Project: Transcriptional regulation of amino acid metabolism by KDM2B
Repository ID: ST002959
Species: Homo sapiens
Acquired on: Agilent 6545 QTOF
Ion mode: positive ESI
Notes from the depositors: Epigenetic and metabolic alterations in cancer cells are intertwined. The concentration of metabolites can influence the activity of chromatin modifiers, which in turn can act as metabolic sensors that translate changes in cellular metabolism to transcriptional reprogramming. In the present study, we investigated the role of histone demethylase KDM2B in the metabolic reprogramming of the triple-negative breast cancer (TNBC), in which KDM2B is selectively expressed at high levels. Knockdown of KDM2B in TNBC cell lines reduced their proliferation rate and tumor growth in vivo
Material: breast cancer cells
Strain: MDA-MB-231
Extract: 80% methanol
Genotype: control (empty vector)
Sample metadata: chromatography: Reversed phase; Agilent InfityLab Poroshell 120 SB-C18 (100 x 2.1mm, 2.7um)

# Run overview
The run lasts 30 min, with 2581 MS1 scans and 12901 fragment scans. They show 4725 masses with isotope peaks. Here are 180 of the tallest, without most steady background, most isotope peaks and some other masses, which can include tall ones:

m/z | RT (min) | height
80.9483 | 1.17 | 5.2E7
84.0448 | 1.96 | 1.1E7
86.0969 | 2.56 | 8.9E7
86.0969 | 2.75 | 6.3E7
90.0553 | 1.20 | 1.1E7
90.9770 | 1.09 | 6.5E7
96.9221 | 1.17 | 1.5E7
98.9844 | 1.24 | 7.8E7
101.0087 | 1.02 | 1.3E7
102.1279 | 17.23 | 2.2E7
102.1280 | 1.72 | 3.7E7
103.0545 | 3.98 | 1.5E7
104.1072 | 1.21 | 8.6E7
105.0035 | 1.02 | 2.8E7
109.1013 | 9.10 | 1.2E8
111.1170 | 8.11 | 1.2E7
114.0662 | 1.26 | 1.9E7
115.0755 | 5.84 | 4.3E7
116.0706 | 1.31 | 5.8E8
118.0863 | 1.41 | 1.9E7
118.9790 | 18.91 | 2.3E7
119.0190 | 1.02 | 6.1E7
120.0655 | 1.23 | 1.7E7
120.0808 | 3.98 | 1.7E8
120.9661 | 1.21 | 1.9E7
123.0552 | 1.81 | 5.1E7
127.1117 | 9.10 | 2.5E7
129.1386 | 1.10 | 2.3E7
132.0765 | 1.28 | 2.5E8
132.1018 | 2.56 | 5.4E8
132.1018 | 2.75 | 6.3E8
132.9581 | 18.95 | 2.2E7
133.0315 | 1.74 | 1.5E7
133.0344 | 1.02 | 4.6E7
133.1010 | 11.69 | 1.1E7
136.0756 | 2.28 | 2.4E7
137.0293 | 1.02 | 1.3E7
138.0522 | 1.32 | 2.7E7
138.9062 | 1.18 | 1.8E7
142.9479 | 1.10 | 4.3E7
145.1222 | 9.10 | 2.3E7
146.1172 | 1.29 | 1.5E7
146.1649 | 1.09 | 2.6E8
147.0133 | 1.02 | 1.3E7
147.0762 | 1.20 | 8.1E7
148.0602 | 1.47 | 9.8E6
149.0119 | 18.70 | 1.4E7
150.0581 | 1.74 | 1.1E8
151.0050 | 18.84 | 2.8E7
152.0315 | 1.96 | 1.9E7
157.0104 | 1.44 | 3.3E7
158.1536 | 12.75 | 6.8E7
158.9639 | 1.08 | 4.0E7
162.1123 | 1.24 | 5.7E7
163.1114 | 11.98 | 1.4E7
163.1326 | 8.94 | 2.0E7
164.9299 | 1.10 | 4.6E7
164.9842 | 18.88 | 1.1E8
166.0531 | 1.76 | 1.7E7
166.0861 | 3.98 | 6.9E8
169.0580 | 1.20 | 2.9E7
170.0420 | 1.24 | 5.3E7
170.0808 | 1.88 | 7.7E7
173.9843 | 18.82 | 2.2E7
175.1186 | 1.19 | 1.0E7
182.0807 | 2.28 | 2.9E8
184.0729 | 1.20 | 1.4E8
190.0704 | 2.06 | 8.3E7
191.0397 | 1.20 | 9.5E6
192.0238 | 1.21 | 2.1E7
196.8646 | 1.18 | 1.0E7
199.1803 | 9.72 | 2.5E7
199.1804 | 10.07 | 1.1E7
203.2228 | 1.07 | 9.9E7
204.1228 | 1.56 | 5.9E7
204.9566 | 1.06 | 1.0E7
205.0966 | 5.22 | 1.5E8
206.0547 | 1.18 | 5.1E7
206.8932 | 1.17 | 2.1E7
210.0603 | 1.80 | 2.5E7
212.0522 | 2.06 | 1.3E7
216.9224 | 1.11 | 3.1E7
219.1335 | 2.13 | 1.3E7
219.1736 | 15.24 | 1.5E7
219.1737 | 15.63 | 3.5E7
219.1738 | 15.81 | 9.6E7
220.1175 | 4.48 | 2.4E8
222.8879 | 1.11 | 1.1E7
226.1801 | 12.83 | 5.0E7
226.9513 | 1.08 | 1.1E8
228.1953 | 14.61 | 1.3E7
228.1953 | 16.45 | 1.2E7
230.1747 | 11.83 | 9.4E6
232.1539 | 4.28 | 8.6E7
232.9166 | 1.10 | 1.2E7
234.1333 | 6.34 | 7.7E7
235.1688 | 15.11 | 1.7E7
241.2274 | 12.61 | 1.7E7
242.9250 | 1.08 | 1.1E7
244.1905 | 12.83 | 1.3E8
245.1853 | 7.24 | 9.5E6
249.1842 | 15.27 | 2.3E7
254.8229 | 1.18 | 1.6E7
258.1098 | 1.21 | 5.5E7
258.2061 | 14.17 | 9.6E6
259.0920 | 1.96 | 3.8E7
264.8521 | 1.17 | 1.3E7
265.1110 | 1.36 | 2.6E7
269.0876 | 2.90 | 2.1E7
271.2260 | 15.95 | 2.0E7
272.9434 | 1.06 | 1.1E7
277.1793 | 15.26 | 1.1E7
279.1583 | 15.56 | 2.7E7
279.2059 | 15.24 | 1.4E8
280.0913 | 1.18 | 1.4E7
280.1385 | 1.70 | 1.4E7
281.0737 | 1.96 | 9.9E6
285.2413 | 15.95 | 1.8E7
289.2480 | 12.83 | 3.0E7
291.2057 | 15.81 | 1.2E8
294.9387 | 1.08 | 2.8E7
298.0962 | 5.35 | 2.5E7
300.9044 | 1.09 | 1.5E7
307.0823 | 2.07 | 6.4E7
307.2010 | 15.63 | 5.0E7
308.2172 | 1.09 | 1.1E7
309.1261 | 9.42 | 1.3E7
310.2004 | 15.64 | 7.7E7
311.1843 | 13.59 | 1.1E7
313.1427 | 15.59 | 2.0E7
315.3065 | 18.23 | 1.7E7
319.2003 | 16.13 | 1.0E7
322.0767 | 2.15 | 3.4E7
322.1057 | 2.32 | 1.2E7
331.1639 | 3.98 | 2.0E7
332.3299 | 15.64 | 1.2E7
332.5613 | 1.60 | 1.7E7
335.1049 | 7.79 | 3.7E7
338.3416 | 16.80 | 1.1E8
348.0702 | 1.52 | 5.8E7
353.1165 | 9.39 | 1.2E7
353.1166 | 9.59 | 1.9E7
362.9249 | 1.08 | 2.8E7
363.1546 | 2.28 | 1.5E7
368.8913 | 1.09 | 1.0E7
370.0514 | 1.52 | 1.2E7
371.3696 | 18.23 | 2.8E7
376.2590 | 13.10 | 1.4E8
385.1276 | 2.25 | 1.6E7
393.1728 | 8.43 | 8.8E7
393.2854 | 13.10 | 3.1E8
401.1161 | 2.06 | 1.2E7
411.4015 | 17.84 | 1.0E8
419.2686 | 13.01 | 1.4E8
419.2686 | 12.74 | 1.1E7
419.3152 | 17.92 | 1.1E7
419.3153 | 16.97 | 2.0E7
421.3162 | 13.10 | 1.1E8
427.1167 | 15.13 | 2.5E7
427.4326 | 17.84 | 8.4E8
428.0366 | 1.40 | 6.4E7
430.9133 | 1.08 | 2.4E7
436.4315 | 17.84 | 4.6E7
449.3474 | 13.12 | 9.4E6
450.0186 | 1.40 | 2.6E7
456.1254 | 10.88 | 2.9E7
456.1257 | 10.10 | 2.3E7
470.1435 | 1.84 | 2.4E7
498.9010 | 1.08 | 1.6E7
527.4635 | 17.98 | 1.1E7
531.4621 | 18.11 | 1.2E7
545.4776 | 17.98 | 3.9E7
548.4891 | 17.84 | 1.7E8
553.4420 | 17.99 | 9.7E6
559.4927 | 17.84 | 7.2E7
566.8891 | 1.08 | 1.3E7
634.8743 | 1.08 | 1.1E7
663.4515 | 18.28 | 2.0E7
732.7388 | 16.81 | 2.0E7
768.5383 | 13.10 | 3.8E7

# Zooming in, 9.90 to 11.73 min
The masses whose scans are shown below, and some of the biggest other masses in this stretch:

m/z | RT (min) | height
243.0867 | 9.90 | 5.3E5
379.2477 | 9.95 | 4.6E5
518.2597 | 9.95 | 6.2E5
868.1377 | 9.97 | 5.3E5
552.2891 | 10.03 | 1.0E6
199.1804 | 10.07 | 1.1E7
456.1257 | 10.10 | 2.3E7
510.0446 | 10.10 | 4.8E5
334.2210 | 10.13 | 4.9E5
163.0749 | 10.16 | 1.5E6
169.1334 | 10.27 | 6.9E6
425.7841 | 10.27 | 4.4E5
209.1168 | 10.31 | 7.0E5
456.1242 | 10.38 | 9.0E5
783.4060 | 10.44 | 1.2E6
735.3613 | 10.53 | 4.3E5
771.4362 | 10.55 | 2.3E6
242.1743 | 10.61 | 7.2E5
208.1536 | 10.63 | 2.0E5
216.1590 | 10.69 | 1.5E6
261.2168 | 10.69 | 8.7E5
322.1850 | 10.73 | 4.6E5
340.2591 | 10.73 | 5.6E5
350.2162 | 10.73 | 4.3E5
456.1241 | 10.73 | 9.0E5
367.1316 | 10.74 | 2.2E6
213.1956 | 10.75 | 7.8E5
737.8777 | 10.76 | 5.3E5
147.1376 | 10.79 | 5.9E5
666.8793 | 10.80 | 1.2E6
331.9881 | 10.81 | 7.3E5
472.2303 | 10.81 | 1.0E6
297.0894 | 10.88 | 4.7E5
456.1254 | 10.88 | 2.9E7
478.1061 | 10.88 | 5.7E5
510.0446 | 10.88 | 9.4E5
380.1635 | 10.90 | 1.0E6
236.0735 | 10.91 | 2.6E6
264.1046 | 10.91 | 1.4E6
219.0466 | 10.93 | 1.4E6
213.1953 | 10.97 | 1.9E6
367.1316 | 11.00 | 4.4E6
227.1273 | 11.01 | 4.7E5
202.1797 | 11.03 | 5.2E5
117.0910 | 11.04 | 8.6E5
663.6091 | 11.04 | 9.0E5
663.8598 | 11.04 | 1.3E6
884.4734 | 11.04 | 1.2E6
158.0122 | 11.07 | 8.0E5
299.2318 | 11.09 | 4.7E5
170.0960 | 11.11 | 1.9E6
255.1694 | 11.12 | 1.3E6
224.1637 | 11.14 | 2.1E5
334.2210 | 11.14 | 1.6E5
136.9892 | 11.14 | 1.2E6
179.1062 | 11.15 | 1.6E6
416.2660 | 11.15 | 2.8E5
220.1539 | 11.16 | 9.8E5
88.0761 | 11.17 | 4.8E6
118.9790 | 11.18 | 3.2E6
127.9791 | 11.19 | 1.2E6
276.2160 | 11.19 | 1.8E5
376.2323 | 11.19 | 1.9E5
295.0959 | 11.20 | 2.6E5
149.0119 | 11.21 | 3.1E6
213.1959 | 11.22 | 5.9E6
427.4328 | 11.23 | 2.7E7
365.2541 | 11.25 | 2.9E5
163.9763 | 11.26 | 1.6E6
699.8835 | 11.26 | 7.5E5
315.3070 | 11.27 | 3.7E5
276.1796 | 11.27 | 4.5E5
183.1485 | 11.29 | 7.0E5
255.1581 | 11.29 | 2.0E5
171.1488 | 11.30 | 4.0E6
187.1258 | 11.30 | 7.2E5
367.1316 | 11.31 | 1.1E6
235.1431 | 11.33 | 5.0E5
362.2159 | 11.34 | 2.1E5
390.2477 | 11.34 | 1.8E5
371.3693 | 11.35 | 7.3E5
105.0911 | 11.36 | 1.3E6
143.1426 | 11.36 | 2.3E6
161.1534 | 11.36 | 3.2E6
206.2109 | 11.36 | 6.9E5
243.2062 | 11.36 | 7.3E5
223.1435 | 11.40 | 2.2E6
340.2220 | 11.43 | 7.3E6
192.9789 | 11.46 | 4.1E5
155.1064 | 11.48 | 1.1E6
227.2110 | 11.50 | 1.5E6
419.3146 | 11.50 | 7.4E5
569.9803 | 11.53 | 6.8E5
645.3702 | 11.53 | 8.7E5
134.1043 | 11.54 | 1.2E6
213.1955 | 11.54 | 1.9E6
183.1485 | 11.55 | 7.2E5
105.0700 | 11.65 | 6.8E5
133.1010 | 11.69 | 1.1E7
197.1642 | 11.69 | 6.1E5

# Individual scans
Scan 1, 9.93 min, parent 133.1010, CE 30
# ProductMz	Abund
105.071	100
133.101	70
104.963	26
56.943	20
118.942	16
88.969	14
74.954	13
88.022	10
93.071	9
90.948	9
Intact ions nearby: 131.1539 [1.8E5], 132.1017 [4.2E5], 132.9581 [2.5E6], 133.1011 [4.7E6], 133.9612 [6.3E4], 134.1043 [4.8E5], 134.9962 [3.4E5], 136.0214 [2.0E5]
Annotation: The ion is C10H13+.
Peak formulas, by exact mass:
- 133.101 C10H13+ precursor
- 105.071 C8H9+ (C2H4 lost)
- 93.071 C7H9+ (C3H4 lost)

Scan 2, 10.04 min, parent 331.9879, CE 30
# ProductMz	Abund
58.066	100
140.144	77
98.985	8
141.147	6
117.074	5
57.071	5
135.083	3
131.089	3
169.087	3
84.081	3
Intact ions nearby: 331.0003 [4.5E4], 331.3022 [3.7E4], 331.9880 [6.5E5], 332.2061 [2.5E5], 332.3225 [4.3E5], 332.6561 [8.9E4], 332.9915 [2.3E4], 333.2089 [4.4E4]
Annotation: Small ions: 58.066 C3H8N+. The spectrum may be mixed.

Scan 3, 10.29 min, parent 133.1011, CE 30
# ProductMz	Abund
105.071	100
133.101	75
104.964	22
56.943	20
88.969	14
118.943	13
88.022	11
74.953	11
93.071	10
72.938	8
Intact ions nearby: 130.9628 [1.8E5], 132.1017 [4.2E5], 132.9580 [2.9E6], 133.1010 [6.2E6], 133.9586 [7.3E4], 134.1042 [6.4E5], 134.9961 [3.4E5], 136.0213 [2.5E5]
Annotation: The ion is C10H13+.
Peak formulas, by exact mass:
- 133.101 C10H13+ precursor
- 105.071 C8H9+ (C2H4 lost)
- 93.071 C7H9+ (C3H4 lost)

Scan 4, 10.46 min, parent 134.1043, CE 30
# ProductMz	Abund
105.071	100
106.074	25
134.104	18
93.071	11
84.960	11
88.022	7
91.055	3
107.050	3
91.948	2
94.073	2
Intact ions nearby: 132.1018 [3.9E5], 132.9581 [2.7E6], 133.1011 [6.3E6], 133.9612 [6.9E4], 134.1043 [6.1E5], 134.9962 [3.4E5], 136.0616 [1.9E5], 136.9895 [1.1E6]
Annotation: The ion is C10H13+. The selected precursor is its M+1 isotope peak.

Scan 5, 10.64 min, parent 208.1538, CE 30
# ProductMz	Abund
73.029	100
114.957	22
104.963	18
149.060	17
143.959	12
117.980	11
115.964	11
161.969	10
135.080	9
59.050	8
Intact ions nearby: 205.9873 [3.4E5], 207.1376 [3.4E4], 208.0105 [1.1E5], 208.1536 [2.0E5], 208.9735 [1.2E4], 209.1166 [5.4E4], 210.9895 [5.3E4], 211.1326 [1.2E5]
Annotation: Best ion formula, uncertain: C9H22NO4+.

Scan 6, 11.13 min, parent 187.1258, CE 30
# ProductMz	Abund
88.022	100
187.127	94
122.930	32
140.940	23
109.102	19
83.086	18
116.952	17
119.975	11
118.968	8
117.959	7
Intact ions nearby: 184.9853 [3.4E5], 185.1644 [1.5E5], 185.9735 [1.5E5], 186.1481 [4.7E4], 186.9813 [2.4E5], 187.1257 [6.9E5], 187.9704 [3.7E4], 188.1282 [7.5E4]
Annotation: Tentatively 3-cyclohexyl-1,1-dimethylthiourea, CN(C)C(=S)NC1CCCCC1 (C9H18N2S, [M+H]+).
Peak formulas, by exact mass:
- 187.127 C9H19N2S+ precursor
- 109.102 C8H13+ (CH6N2S lost)
- 88.022 C3H6NS+ (C6H13N lost)
- 83.086 C6H11+
Structure candidates for C9H18N2S [M+H]+, most likely first:
- 3-cyclohexyl-1,1-dimethylthiourea, CN(C)C(=S)NC1CCCCC1 0.60
- none of these 0.40

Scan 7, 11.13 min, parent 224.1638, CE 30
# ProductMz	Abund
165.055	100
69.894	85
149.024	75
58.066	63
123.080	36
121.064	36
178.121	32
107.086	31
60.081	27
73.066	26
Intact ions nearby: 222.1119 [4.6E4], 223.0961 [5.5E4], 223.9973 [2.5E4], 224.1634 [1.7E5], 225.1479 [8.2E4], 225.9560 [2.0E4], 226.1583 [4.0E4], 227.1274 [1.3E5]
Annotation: Best ion formula, uncertain: C13H22NO2+.

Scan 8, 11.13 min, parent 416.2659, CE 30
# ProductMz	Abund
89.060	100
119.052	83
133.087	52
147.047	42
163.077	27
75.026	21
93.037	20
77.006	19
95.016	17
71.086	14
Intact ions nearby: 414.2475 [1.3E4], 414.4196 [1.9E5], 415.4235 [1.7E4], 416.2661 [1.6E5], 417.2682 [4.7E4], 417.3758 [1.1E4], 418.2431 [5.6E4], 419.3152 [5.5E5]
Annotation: Small ions: 133.087 C6H13O3+, 89.060 C4H9O2+, 71.086 C5H11+.

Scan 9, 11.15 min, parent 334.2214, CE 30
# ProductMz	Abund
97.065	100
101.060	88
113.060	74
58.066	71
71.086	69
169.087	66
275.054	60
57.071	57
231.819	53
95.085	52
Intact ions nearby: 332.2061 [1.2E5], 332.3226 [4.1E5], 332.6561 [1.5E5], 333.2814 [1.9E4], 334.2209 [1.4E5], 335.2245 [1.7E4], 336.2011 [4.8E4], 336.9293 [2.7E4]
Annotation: Best ion formula, uncertain: C16H32NO6+.
Peak formulas, by exact mass:
- 169.087 C9H13O3+
- 113.060 C6H9O2+
- 101.060 C5H9O2+
- 97.065 C6H9O+
- 95.085 C7H11+
- 71.086 C5H11+
- 57.071 C4H9+
Structure candidates for C16H28O6 [M+NH4]+, most likely first:
- CCCCOC1C(C2COC(C)(C)O2)OC2OC(C)(C)OC21 0.12
- none of these 0.88

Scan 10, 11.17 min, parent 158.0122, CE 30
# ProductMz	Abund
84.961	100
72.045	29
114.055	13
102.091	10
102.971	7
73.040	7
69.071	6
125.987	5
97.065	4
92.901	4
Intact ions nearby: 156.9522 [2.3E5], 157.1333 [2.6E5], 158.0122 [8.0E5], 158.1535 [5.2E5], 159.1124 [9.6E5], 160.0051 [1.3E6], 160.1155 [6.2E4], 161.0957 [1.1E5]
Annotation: No annotation.

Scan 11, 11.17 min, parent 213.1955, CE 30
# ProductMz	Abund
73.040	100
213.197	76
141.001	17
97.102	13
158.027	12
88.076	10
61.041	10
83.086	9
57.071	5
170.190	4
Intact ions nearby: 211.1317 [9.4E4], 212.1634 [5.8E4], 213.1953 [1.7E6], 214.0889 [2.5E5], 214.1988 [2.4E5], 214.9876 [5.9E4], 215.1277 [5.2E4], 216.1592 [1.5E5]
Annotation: C12H25N2O+; most likely C12H24N2O as [M+H]+. No structure assigned.
Peak formulas, by exact mass:
- 213.197 C12H25N2O+ precursor
- 97.102 C7H13+
- 88.076 C4H10NO+
- 83.086 C6H11+
- 73.040 C2H5N2O+
- 57.071 C4H9+
Structure candidates for C12H24N2O [M+H]+, most likely first:
- CCCCCCCCC=CCNC(N)=O (in silico) 0.11
- 5-nonyl-4,5-dihydro-1,3-oxazol-2-amine, CCCCCCCCCC1CN=C(N)O1 0.03
- none of these 0.86

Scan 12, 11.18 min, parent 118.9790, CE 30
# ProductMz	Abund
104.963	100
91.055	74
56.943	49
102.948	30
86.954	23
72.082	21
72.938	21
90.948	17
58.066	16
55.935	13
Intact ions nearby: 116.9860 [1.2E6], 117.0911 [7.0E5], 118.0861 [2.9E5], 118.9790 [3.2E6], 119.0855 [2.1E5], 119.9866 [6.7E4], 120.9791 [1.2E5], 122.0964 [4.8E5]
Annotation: Likely inorganic or metal-containing ion. A better scan would help confirm this.

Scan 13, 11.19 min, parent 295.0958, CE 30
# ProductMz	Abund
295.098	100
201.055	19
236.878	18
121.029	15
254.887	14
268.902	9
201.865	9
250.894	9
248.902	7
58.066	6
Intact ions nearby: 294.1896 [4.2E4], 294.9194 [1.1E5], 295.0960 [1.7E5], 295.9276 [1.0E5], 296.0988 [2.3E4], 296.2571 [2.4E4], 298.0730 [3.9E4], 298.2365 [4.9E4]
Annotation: C18H15O4+; most likely C18H14O4 as [M+H]+. No structure assigned.

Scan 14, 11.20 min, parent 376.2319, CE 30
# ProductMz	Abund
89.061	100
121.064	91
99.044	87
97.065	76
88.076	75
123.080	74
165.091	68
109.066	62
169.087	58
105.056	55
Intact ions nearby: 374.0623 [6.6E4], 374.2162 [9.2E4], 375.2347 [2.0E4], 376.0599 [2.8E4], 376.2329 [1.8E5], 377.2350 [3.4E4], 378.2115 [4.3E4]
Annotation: Best ion formula, uncertain: C18H34NO7+.
Peak formulas, by exact mass:
- 169.087 C9H13O3+
- 165.091 C10H13O2+
- 123.080 C8H11O+
- 121.064 C8H9O+
- 109.066 C7H9O+
- 99.044 C5H7O2+
- 97.065 C6H9O+
- 89.061 C4H9O2+
- 88.076 C4H10NO+
Structure candidates for C18H30O7 [M+NH4]+, most likely first:
- OCCOCCOCCOCCOCCOCCOc1ccccc1 0.11
- O=C(OCCOCCOCCOCCOCCO)C1CC2C=CC1C2 0.04
- none of these 0.85

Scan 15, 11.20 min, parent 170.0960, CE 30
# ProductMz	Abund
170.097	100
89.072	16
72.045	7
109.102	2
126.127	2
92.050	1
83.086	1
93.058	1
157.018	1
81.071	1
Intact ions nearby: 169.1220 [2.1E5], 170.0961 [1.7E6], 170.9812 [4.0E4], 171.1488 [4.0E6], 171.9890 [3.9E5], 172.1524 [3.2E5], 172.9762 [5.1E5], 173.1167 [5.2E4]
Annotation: The ion is C12H12N+.

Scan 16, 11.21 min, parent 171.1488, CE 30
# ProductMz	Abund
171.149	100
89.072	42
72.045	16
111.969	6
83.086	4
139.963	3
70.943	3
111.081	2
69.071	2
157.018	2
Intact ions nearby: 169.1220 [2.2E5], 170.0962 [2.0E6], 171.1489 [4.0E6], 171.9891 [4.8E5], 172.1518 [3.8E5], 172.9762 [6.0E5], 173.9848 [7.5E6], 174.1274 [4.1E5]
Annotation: Tentatively 3-Cyclohexyl-1,1-dimethylurea, CN(C)C(=O)NC1CCCCC1 (C9H18N2O, [M+H]+).
Peak formulas, by exact mass:
- 171.149 C9H19N2O+ precursor
- 111.081 C7H11O+ (C2H8N2 lost)
- 89.072 C3H9N2O+ (C6H10 lost)
- 83.086 C6H11+ (C3H8N2O lost)
- 72.045 C3H6NO+ (C6H13N lost)
- 69.071 C5H9+
Structure candidates for C9H18N2O [M+H]+, most likely first:
- 3-Cyclohexyl-1,1-dimethylurea, CN(C)C(=O)NC1CCCCC1 0.64
- none of these 0.36

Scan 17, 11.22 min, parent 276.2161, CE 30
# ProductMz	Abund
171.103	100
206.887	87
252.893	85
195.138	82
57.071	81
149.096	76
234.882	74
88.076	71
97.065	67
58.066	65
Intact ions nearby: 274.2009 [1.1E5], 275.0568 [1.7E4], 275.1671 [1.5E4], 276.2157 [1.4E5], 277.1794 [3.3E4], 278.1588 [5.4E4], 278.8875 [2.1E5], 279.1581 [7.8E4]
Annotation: Best ion formula, uncertain: C14H30NO4+. A better scan would help confirm this.

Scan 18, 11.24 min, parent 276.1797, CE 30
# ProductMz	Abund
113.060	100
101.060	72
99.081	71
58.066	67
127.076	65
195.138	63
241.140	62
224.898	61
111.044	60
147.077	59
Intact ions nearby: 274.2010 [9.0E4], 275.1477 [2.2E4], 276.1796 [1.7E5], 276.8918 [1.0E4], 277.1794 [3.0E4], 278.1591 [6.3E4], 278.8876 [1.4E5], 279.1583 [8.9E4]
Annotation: Best ion formula, uncertain: C13H26NO5+.
Peak formulas, by exact mass:
- 195.138 C12H19O2+
- 127.076 C7H11O2+
- 113.060 C6H9O2+
- 111.044 C6H7O2+
- 101.060 C5H9O2+
- 99.081 C6H11O+
- 58.066 C3H8N+

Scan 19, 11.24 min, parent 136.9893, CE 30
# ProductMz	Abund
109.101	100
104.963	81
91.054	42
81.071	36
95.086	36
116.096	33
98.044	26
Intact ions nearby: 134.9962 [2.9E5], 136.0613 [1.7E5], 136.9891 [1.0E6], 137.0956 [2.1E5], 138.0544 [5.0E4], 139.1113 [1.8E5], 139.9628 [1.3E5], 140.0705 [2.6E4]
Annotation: Reads as iron adduct ion (FeC2H9O3+). A better scan would help confirm this.

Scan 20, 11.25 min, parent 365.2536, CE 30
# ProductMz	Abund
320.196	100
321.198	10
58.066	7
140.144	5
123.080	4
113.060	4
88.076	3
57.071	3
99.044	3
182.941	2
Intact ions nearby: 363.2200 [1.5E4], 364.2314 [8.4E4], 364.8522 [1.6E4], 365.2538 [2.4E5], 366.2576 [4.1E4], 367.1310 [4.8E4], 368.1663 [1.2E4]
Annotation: Small ions: 140.144 C9H18N+, 58.066 C3H8N+.

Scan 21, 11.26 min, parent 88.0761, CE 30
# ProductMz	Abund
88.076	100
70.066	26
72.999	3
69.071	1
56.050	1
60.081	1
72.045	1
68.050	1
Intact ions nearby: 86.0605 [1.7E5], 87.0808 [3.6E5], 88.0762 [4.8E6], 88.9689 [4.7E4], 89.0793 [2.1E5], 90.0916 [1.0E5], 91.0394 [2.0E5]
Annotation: The ion is C4H10NO+.
Peak formulas, by exact mass:
- 88.076 C4H10NO+ precursor
- 70.066 C4H8N+ (H2O lost)
- 56.050 C3H6N+ (CH4O lost)
Structure candidates, most likely first:
- Diethanolamine, OCCNCCO as [M+H-H2O]+ 0.28
- 1,2-dimethylaziridin-2-ol, CN1CC1(C)O as [M+H]+ 0.05
- 2-(1-Aziridinyl)ethanol, OCCN1CC1 as [M+H]+ 0.04
- none of these 0.63

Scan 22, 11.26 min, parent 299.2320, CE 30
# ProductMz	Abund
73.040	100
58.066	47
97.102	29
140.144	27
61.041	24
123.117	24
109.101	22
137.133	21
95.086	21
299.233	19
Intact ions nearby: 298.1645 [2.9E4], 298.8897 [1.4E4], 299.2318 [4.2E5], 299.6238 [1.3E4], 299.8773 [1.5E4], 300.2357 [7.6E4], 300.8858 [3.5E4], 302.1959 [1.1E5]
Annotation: Best ion formula, uncertain: C16H31N2O3+.
Peak formulas, by exact mass:
- 299.233 C16H31N2O3+ precursor
- 140.144 C9H18N+
- 137.133 C10H17+
- 123.117 C9H15+
- 109.101 C8H13+
- 97.102 C7H13+
- 95.086 C7H11+
- 73.040 C2H5N2O+
- 58.066 C3H8N+

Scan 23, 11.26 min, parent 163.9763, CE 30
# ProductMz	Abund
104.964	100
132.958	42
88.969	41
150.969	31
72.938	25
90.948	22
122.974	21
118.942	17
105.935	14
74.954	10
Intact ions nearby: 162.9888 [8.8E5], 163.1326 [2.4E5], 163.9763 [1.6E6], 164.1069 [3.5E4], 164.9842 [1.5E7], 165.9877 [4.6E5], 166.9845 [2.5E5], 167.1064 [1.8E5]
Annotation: Likely inorganic or metal-containing ion.

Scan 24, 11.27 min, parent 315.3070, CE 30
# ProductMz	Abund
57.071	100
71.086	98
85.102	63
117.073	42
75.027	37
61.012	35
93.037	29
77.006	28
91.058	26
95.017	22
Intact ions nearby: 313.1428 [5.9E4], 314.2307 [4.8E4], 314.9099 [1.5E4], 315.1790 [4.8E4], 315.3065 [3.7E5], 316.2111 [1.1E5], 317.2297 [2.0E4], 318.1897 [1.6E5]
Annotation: Small ions: 85.102 C6H13+, 71.086 C5H11+.

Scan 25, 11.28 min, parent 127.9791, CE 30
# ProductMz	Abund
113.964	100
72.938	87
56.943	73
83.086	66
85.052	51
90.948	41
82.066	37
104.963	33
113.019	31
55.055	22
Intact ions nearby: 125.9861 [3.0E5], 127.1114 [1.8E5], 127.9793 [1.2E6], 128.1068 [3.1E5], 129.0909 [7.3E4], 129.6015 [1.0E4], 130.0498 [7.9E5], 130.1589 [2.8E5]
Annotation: Likely inorganic or metal-containing ion.

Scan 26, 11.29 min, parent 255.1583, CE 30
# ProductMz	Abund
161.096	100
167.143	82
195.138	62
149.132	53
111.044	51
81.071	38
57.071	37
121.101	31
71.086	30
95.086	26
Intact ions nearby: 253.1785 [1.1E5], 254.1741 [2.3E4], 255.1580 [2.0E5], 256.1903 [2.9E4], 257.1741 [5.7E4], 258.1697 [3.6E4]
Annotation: Precursor loses C2H4O2 to 195.138. Ranked ion formulas (unconfirmed): C14H23O4+ 0.71. If C14H23O4+: assigned ions: 195.138 C12H19O2+, 167.143 C11H19O+, 161.096 C11H13O+, 121.101 C9H13+, 111.044 C6H7O2+, 95.086 C7H11+, 81.071 C6H9+, 71.086 C5H11+, 57.071 C4H9+.

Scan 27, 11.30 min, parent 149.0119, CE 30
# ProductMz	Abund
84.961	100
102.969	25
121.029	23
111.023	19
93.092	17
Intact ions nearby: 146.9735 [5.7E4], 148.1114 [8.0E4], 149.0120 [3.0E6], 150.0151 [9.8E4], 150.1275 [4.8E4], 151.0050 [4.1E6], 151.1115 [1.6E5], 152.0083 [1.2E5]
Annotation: Likely inorganic or metal-containing ion. A better scan would help confirm this.

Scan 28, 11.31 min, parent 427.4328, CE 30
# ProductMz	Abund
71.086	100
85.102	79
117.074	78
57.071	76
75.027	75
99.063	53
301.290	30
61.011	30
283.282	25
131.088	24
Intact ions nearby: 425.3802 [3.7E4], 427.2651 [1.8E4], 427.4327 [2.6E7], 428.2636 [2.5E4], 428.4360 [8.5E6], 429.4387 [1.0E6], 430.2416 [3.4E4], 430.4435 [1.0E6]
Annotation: Small ions: 85.102 C6H13+, 71.086 C5H11+.

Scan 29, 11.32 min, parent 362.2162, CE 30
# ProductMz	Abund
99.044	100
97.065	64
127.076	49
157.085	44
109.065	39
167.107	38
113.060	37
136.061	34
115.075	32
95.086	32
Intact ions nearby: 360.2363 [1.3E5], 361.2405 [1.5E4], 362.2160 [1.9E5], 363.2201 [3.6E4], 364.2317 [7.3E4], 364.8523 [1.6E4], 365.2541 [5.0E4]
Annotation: Best ion formula, uncertain: C17H32NO7+.
Peak formulas, by exact mass:
- 167.107 C10H15O2+
- 127.076 C7H11O2+
- 115.075 C6H11O2+
- 113.060 C6H9O2+
- 109.065 C7H9O+
- 99.044 C5H7O2+
- 97.065 C6H9O+
- 95.086 C7H11+

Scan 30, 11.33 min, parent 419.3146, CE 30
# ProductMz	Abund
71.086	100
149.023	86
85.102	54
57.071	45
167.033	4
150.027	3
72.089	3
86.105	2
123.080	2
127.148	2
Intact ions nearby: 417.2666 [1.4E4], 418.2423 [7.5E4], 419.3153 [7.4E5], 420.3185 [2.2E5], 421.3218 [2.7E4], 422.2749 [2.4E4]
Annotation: Small ions: 85.102 C6H13+, 71.086 C5H11+.

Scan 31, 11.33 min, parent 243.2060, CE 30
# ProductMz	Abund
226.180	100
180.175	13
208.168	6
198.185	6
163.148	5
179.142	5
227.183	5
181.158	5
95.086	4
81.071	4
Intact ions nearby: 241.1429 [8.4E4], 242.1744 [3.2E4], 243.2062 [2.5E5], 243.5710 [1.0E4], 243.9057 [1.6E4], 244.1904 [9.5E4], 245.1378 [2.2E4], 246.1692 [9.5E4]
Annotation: Best ion formula, uncertain: C13H27N2O2+. The call may need more than this one scan.

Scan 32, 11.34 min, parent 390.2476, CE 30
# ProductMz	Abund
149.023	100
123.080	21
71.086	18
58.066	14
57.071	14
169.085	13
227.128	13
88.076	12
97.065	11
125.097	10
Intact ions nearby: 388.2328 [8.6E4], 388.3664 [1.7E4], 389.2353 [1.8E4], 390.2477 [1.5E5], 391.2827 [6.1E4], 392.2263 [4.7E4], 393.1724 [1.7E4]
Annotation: The ion is C19H36NO7+. A better scan would help confirm this.
Peak formulas, by exact mass:
- 227.128 C12H19O4+
- 149.023 C8H5O3+
- 125.097 C8H13O+
- 123.080 C8H11O+
- 97.065 C6H9O+
- 71.086 C5H11+
- 57.071 C4H9+

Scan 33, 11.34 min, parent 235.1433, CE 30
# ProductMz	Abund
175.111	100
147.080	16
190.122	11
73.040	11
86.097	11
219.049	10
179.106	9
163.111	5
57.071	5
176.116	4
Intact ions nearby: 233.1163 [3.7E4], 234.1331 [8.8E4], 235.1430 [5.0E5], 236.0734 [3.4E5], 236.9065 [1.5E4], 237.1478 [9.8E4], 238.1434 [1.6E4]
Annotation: Best ion formula, uncertain: C13H19N2O2+. This ion alone may not settle the call.

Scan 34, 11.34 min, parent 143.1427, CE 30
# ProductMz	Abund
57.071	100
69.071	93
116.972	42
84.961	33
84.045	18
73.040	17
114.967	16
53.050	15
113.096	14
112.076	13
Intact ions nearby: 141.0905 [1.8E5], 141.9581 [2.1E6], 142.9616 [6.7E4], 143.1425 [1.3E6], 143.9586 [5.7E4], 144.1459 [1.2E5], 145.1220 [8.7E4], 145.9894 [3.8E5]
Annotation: C9H19O+; most likely C9H20O2 as [M+H-H2O]+. No structure assigned. This ion alone may not settle the call.
Peak formulas, by exact mass:
- 113.096 C7H13O+ (C2H6 lost)
- 69.071 C5H9+ (C4H10O lost)
- 57.071 C4H9+ (C5H10O lost)

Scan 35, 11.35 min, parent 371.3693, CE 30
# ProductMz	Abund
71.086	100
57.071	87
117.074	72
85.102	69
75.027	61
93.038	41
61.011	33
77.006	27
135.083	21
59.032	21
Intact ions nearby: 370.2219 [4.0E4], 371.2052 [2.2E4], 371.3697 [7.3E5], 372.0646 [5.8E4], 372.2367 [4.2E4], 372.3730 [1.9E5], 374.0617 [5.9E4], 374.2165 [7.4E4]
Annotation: Small ions: 85.102 C6H13+, 71.086 C5H11+.

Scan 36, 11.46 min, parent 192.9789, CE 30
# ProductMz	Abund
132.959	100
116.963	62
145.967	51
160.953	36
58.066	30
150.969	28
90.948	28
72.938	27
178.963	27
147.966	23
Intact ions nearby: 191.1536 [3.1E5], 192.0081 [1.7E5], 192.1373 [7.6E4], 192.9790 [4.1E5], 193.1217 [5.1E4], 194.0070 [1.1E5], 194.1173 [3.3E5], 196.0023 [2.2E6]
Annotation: Likely inorganic or metal-containing ion.

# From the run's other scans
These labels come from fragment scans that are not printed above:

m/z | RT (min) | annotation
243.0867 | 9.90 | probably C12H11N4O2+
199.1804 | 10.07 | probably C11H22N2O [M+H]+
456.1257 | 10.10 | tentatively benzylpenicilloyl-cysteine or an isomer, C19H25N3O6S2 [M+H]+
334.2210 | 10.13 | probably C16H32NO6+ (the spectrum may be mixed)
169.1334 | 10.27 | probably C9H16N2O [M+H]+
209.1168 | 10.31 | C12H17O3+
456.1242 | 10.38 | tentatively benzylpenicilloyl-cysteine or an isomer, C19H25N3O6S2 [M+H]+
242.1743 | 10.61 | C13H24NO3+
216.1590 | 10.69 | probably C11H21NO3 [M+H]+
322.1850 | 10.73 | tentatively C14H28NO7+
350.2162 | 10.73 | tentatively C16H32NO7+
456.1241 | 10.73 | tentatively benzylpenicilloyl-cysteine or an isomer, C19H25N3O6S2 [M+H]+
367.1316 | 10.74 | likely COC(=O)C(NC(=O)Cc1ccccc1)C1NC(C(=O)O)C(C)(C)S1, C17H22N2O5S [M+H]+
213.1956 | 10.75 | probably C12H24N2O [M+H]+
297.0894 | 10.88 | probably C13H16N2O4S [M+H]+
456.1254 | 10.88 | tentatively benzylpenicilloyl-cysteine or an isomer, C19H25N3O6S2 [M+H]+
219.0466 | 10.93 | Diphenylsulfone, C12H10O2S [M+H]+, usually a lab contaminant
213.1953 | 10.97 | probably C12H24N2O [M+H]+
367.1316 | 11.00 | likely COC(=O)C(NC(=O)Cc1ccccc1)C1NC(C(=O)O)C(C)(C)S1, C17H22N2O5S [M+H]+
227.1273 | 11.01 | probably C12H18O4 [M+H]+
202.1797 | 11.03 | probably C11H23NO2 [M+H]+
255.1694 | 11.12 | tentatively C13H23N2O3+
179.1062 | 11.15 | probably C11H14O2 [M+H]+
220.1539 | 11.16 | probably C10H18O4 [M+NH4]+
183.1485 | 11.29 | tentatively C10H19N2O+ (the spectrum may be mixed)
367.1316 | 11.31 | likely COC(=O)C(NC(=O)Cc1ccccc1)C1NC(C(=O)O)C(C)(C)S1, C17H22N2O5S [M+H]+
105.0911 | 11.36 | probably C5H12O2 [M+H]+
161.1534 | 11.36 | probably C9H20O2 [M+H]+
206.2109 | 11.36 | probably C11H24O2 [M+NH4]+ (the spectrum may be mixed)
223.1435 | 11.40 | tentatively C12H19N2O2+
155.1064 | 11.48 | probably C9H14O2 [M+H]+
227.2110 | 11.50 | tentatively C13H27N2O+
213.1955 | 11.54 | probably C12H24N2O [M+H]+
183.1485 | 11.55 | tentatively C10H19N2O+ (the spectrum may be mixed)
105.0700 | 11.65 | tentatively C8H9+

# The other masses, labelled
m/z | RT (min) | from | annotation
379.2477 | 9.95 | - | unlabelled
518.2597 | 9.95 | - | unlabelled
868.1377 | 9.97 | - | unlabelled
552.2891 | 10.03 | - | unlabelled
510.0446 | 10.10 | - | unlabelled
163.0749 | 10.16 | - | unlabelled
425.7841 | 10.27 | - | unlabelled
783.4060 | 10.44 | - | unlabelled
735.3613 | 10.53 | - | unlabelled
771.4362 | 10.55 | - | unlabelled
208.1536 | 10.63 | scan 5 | tentatively C9H22NO4+
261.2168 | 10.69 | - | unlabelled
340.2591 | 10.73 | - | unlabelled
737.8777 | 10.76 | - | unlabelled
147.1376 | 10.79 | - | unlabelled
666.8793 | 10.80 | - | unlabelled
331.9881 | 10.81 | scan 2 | unlabelled
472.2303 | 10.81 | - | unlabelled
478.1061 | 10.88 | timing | probably [M+Na]+ of the molecule that gives 456.1254 (tentatively benzylpenicilloyl-cysteine or an isomer)
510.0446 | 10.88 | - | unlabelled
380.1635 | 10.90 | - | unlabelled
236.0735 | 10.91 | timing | probably [M+NH4]+ of the molecule that gives 219.0466 (Diphenylsulfone), usually a lab contaminant
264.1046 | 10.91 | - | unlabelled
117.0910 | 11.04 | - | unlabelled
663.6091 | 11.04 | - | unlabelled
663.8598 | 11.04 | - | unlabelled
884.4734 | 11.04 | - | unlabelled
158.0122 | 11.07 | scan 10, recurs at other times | unlabelled (perhaps background, or a peak's tail)
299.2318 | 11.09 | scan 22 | tentatively C16H31N2O3+
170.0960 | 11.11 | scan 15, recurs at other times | probably C12H12N+ (perhaps background, or a peak's tail)
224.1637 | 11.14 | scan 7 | tentatively C13H22NO2+
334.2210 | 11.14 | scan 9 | tentatively C16H32NO6+
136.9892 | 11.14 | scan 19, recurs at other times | probably an iron adduct ion (perhaps background, or a peak's tail)
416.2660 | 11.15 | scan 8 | unlabelled
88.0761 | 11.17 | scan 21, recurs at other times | C4H10NO+ (perhaps background, or a peak's tail)
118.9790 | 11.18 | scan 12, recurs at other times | probably an inorganic or metal-containing ion (perhaps background, or a peak's tail)
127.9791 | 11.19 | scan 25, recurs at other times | probably an inorganic or metal-containing ion (perhaps background, or a peak's tail)
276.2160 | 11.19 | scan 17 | tentatively C14H30NO4+
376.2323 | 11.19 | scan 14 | tentatively C18H34NO7+
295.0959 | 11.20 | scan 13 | probably C18H14O4 [M+H]+
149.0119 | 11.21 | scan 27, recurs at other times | probably an inorganic or metal-containing ion (perhaps background, or a peak's tail)
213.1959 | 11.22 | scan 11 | probably C12H24N2O [M+H]+
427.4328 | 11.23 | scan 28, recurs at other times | unlabelled (perhaps background, or a peak's tail)
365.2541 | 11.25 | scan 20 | unlabelled
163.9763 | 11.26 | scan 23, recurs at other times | probably an inorganic or metal-containing ion (perhaps background, or a peak's tail)
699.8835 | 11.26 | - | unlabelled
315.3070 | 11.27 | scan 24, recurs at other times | unlabelled (perhaps background, or a peak's tail)
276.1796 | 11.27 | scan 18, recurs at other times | tentatively C13H26NO5+ (perhaps background, or a peak's tail)
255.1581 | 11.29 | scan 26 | unlabelled
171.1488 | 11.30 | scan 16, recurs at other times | tentatively 3-Cyclohexyl-1,1-dimethylurea, C9H18N2O [M+H]+ (perhaps background, or a peak's tail)
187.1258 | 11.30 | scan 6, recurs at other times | tentatively 3-cyclohexyl-1,1-dimethylthiourea, C9H18N2S [M+H]+ (perhaps background, or a peak's tail)
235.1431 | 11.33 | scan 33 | tentatively C13H19N2O2+
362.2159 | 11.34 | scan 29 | tentatively C17H32NO7+
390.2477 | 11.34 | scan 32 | probably C19H36NO7+
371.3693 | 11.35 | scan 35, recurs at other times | unlabelled (perhaps background, or a peak's tail)
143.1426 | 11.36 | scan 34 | probably C9H20O2 [M+H-H2O]+
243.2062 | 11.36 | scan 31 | tentatively C13H27N2O2+
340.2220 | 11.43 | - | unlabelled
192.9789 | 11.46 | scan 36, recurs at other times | probably an inorganic or metal-containing ion (perhaps background, or a peak's tail)
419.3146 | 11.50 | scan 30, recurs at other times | unlabelled (perhaps background, or a peak's tail)
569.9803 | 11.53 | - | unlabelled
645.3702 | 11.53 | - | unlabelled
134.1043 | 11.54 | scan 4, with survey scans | probably an isotope peak of 133.1010
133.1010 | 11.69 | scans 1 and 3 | C10H13+
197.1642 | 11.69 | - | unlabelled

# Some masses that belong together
- At 10.88 min, 2 masses probably come from one molecule, tentatively benzylpenicilloyl-cysteine or an isomer (C19H25N3O6S2): 456.1254 [M+H]+ and 478.1061 [M+Na]+.
- At 10.93 min, 2 masses probably come from one molecule, Diphenylsulfone (C12H10O2S), usually a lab contaminant: 219.0466 [M+H]+ and 236.0735 [M+NH4]+.